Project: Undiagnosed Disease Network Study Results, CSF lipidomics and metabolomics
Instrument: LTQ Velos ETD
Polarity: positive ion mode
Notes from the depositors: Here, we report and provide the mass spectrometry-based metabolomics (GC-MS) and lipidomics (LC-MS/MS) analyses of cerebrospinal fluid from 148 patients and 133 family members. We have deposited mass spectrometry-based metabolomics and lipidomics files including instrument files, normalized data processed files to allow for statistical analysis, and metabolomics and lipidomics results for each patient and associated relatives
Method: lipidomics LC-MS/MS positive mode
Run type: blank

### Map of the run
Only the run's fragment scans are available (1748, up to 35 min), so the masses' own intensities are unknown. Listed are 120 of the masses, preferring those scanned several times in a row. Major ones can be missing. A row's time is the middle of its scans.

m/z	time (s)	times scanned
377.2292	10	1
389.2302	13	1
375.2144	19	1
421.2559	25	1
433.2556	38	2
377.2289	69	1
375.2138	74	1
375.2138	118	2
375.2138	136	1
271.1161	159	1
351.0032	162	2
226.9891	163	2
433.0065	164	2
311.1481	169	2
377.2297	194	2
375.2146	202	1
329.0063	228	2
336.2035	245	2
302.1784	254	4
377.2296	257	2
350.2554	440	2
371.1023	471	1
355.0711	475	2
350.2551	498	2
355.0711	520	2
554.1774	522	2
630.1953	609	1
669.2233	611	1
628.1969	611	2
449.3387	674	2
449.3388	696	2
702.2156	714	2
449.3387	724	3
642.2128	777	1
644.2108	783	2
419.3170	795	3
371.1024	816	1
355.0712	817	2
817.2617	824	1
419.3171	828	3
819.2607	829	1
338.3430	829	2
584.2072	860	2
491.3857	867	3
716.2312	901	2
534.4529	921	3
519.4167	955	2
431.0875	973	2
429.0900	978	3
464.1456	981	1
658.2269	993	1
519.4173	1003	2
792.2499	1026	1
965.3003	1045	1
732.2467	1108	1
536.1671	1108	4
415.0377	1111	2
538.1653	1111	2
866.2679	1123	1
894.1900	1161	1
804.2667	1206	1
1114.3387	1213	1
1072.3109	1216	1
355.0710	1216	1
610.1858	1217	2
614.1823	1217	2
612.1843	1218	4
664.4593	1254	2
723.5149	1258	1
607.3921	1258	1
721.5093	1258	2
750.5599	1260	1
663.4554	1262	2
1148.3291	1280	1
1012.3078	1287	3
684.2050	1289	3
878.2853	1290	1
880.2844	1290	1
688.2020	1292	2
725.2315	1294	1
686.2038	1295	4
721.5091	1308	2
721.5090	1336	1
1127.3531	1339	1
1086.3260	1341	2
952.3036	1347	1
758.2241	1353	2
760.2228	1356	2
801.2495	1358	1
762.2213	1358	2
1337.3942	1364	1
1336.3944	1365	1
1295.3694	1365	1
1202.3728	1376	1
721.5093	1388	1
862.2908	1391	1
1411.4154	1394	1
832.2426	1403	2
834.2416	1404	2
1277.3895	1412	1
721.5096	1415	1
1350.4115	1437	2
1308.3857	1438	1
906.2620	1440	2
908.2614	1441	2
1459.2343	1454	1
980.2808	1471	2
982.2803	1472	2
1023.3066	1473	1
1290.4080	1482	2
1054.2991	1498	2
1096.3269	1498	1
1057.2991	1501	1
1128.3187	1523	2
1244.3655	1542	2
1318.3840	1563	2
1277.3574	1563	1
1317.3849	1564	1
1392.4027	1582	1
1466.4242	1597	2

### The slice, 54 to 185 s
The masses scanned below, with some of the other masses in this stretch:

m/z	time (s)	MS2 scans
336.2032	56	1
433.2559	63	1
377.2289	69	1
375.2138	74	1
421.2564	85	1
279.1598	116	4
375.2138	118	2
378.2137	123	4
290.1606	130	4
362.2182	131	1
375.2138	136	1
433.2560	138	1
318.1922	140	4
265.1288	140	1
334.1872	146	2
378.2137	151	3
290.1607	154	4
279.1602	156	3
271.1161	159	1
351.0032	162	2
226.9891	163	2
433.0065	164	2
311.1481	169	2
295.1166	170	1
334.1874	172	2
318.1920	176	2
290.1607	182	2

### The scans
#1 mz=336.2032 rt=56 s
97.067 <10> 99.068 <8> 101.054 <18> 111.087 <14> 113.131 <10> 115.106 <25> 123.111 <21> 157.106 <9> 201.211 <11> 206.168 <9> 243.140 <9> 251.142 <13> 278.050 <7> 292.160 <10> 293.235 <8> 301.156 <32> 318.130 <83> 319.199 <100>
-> Tentative composition C15H30NO7+. Another ion of the same compound would help confirm this.

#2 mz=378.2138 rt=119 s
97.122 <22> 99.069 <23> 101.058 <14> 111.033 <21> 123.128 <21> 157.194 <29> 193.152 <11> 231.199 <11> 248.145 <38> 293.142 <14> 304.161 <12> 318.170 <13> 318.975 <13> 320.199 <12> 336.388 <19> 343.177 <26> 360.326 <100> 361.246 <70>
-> Tentative composition C17H32NO8+. A better scan would help confirm this.

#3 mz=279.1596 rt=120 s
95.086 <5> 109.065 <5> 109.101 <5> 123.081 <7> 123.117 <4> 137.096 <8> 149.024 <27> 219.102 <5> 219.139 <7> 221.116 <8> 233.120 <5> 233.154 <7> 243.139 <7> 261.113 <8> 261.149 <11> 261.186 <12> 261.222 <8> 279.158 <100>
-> Ion C16H23O4+, likely [M+H]+ of C16H22O4; structure open.
Chance of each structure for C16H22O4 [M+H]+: Dibutyl phthalate, CCCCOC(=O)c1ccccc1C(=O)OCCCC: 0.16; other: 0.84
Peak formulas, by exact mass: 95.086 C7H11+ (loss of C9H12O4); 109.065 C7H9O+ (loss of C9H14O3); 109.101 C8H13+ (loss of C8H10O4); 123.081 C8H11O+ (loss of C8H12O3); 123.117 C9H15+ (loss of C7H8O4); 137.096 C9H13O+ (loss of C7H10O3); 149.024 C8H5O3+ (loss of C8H18O); 219.102 C13H15O3+ (loss of C3H8O); 219.139 C14H19O2+ (loss of C2H4O2); 221.116 C13H17O3+ (loss of C3H6O); 233.154 C15H21O2+ (loss of CH2O2); 243.139 C16H19O2+ (loss of 2 H2O); 261.149 C16H21O3+ (loss of H2O); 279.158 precursor

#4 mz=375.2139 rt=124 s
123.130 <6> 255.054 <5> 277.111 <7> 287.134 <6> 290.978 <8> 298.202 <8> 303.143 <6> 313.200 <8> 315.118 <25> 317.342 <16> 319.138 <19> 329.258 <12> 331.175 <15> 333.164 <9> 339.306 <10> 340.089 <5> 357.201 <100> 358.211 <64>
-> Tentative composition C20H32NaO5+.
Chance of each structure for C20H32O5 [M+Na]+: Prostaglandin E2, CCCCCC(O)C=CC1C(O)CC(=O)C1CC=CCCCC(=O)O: 0.24; PGD2 (LMFA03010004), CCCCCC(O)C=CC1C(=O)CC(O)C1CC=CCCCC(=O)O: 0.08; PGI2, CCCCCC(O)C=CC1C(O)CC2OC(=CCCCC(=O)O)CC21: 0.05; other: 0.63
Peak formulas, by exact mass: 357.201 C20H30NaO4+ (loss of H2O)

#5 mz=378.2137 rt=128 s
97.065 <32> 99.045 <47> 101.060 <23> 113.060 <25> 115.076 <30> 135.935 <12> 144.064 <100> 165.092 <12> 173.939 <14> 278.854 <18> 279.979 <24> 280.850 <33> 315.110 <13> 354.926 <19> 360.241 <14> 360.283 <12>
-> Tentative composition C17H32NO8+. A better scan would help confirm this.

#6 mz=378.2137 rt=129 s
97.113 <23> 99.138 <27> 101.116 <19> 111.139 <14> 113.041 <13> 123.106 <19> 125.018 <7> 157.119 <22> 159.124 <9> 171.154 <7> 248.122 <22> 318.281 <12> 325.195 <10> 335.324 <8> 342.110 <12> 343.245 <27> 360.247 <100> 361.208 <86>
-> Tentative composition C17H32NO8+. A better scan would help confirm this.

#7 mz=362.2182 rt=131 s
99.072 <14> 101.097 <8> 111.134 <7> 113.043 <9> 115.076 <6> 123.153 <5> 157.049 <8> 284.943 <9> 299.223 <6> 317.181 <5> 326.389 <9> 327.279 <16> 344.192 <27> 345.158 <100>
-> Ion formula C17H32NO7+; adduct and structure open. A better scan would help confirm this. Some main peaks are unassigned, so the spectrum may be mixed.

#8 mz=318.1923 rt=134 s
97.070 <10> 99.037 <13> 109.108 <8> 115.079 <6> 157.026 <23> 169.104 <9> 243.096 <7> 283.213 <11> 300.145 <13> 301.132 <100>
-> Ion formula C15H28NO6+; adduct and structure open. A better scan would help confirm this. Some main peaks are unassigned, so the spectrum may be mixed.

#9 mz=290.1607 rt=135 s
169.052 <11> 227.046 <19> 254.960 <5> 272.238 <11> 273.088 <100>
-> Ion formula C13H24NO6+; adduct and structure open. A better scan would help confirm this. Some main peaks are unassigned, so the spectrum may be mixed.

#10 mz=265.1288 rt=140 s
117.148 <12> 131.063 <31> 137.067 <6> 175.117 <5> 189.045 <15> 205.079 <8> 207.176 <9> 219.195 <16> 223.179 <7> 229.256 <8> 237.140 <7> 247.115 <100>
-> Ion C11H21O7+, likely [M+H]+ of C11H20O7; structure open. Class: Carboxylic acids and derivatives. Another ion of the same compound would help confirm this.
Peak formulas, by exact mass: 247.115 C11H19O6+ (loss of H2O)

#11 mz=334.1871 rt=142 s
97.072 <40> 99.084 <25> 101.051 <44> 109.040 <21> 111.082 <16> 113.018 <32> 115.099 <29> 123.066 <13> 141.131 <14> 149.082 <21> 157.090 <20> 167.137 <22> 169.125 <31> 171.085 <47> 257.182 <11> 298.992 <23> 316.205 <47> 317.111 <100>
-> Ion formula C15H28NO7+; adduct and structure open. A better scan would help confirm this. Some main peaks are unassigned, so the spectrum may be mixed.

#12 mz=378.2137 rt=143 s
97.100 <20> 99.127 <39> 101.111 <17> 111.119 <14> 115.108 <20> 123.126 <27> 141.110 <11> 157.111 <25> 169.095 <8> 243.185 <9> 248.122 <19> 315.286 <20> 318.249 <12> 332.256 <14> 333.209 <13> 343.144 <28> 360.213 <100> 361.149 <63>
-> Tentative composition C17H32NO8+. A better scan would help confirm this.

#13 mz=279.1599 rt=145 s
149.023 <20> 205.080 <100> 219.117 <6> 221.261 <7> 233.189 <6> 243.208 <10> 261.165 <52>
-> Tentative composition C16H23O4+. A better scan would help confirm this. Some main peaks are unassigned, so the spectrum may be mixed.

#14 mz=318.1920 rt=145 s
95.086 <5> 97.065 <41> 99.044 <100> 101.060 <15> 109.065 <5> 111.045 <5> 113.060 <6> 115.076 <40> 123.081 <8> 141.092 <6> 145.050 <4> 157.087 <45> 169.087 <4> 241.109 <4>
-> Ion C15H28NO6+, likely [M+NH4]+ of C15H24O6; structure open.
Chance of each structure for C15H24O6 [M+NH4]+: CC=COC1C(C2COC(C)(C)O2)OC2OC(C)(C)OC21: 0.11; other: 0.89
Peak formulas, by exact mass: 95.086 C7H11+; 97.065 C6H9O+; 99.044 C5H7O2+; 101.060 C5H9O2+; 109.065 C7H9O+; 111.045 C6H7O2+; 113.060 C6H9O2+; 115.076 C6H11O2+; 123.081 C8H11O+ (loss of C7H17NO5); 141.092 C8H13O2+ (loss of C7H15NO4); 145.050 C6H9O4+ (loss of C9H19NO2); 157.087 C8H13O3+ (loss of C7H15NO3); 169.087 C9H13O3+ (loss of C6H15NO3); 241.109 C12H17O5+

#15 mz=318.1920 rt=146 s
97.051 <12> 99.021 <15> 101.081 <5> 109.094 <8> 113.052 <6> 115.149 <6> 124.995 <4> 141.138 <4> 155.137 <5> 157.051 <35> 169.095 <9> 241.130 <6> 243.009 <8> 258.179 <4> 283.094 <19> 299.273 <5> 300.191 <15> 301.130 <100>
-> Ion formula C15H28NO6+; adduct and structure open. A better scan would help confirm this. Some main peaks are unassigned, so the spectrum may be mixed.

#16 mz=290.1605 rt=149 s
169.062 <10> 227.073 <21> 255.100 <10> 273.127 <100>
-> Ion formula C13H24NO6+; adduct and structure open. A better scan would help confirm this. Some main peaks are unassigned, so the spectrum may be mixed.

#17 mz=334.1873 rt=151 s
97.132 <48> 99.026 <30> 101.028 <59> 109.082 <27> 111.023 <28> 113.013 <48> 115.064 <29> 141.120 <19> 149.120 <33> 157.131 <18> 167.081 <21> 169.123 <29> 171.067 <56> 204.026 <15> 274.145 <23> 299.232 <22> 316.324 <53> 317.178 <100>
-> Ion formula C15H28NO7+; adduct and structure open. A better scan would help confirm this. Some main peaks are unassigned, so the spectrum may be mixed.

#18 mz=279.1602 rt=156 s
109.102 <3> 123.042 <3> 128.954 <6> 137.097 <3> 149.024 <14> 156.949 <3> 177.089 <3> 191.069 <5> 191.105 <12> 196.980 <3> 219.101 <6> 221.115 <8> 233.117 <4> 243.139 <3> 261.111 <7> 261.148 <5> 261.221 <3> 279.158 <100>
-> Ion C16H23O4+, likely [M+H]+ of C16H22O4; structure open. A better scan would help confirm this.
Chance of each structure for C16H22O4 [M+H]+: Dibutyl phthalate, CCCCOC(=O)c1ccccc1C(=O)OCCCC: 0.13; other: 0.87
Peak formulas, by exact mass: 109.102 C8H13+ (loss of C8H10O4); 137.097 C9H13O+ (loss of C7H10O3); 149.024 C8H5O3+ (loss of C8H18O); 191.069 C11H11O3+ (loss of C5H12O); 191.105 C12H15O2+ (loss of C4H8O2); 219.101 C13H15O3+ (loss of C3H8O); 233.117 C14H17O3+ (loss of C2H6O); 243.139 C16H19O2+ (loss of 2 H2O); 261.148 C16H21O3+ (loss of H2O); 279.158 precursor

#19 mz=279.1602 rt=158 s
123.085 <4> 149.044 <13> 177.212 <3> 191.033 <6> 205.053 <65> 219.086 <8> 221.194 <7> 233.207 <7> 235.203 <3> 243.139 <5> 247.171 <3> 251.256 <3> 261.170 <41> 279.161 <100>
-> Ion formula C16H23O4+; adduct and structure open. A better scan would help confirm this.

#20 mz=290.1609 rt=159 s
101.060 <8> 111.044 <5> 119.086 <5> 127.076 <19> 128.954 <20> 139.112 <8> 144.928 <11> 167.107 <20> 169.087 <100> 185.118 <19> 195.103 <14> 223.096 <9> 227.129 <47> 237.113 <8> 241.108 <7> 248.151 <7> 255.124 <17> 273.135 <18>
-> Ion C13H24NO6+, likely [M+NH4]+ of C13H20O6; structure open.
Peak formulas, by exact mass: 101.060 C5H9O2+ (loss of C8H15NO4); 111.044 C6H7O2+ (loss of C7H17NO4); 119.086 C9H11+; 127.076 C7H11O2+ (loss of C6H13NO4); 139.112 C9H15O+ (loss of C4H9NO5); 167.107 C10H15O2+ (loss of C3H9NO4); 169.087 C9H13O3+ (loss of C4H11NO3); 185.118 C10H17O3+ (loss of C3H7NO3); 195.103 C11H15O3+; 223.096 C12H15O4+; 227.129 C12H19O4+ (loss of CH5NO2); 237.113 C13H17O4+ (loss of 2 H2O + NH3); 241.108 C12H17O5+; 248.151 C11H22NO5+ (loss of C2H2O); 255.124 C13H19O5+ (loss of H2O + NH3); 273.135 C13H21O6+ (loss of NH3)

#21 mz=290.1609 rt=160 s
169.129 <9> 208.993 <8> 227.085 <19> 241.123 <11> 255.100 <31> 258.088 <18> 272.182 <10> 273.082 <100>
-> Ion formula C13H24NO6+; adduct and structure open. A better scan would help confirm this. Some main peaks are unassigned, so the spectrum may be mixed.

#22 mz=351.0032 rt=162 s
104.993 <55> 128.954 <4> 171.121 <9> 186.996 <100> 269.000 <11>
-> Likely salt cluster ion: C8H12O8Na5+.

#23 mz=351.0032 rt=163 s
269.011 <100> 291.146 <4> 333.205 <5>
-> Likely salt cluster ion: C8H12O8Na5+. A better scan would help confirm this.

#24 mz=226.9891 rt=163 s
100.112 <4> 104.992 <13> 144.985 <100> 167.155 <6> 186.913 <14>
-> Likely inorganic or metal-containing ion.

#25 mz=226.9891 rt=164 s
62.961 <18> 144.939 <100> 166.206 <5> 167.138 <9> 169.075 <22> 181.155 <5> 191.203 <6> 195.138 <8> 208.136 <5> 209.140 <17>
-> Likely inorganic or metal-containing ion. A better scan would help confirm this.

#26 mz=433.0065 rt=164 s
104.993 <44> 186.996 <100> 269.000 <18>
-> Likely salt cluster ion: C10H15O10Na6+.

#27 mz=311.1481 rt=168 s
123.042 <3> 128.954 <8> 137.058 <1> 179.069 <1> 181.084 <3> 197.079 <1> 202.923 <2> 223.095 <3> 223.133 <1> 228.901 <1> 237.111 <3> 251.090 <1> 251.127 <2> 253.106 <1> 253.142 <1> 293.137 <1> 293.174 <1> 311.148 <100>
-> Precursor loses H2O to 293.137, C2H4O2 to 251.127.

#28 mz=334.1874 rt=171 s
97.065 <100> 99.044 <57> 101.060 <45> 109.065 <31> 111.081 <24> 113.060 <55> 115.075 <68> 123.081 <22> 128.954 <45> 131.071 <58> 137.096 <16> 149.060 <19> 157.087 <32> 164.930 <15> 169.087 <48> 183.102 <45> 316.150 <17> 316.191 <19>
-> Tentative composition C15H28NO7+. This spectrum alone may not be enough to confirm it.
Peak formulas, by exact mass: 97.065 C6H9O+; 99.044 C5H7O2+; 101.060 C5H9O2+; 109.065 C7H9O+; 111.081 C7H11O+; 113.060 C6H9O2+; 115.075 C6H11O2+; 123.081 C8H11O+; 131.071 C6H11O3+; 137.096 C9H13O+ (loss of C6H15NO6); 149.060 C9H9O2+; 157.087 C8H13O3+ (loss of C7H15NO4); 169.087 C9H13O3+ (loss of C6H15NO4); 183.102 C10H15O3+ (loss of C5H13NO4)

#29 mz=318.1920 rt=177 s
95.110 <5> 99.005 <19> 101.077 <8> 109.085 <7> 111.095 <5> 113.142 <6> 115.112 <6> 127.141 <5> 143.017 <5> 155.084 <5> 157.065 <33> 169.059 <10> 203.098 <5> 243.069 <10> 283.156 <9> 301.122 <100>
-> Ion formula C15H28NO6+; adduct and structure open. A better scan would help confirm this. Some main peaks are unassigned, so the spectrum may be mixed.

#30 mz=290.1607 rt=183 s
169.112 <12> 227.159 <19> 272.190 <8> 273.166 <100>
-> Ion formula C13H24NO6+; adduct and structure open. A better scan would help confirm this. Some main peaks are unassigned, so the spectrum may be mixed.

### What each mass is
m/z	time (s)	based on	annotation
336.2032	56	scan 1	tentatively C15H30NO7+
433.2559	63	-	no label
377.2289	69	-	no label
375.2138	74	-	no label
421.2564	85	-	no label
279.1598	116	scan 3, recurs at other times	probably C16H22O4 [M+H]+ (perhaps background, or a peak's tail)
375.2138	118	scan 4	tentatively C20H32NaO5+
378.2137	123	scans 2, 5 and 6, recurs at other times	tentatively C17H32NO8+ (perhaps background, or a peak's tail)
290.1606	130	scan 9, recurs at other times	probably C13H24NO6+ (the spectrum may be mixed) (perhaps background, or a peak's tail)
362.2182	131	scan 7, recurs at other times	probably C17H32NO7+ (the spectrum may be mixed) (perhaps background, or a peak's tail)
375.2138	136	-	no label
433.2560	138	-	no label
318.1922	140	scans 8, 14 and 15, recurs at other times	probably C15H24O6 [M+NH4]+ (perhaps background, or a peak's tail)
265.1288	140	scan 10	probably C11H20O7 [M+H]+
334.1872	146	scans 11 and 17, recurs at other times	probably C15H28NO7+ (the spectrum may be mixed) (perhaps background, or a peak's tail)
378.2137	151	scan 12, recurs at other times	tentatively C17H32NO8+ (perhaps background, or a peak's tail)
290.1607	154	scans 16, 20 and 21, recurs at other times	probably C13H20O6 [M+NH4]+ (perhaps background, or a peak's tail)
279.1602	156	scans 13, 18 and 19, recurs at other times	probably C16H22O4 [M+H]+ (perhaps background, or a peak's tail)
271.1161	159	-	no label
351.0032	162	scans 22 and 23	probably a salt cluster ion
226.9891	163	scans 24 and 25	probably an inorganic or metal-containing ion
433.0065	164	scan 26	probably a salt cluster ion
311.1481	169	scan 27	no label
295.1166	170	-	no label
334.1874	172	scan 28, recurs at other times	tentatively C15H28NO7+ (perhaps background, or a peak's tail)
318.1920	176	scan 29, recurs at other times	probably C15H28NO6+ (the spectrum may be mixed) (perhaps background, or a peak's tail)
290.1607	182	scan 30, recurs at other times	probably C13H24NO6+ (the spectrum may be mixed) (perhaps background, or a peak's tail)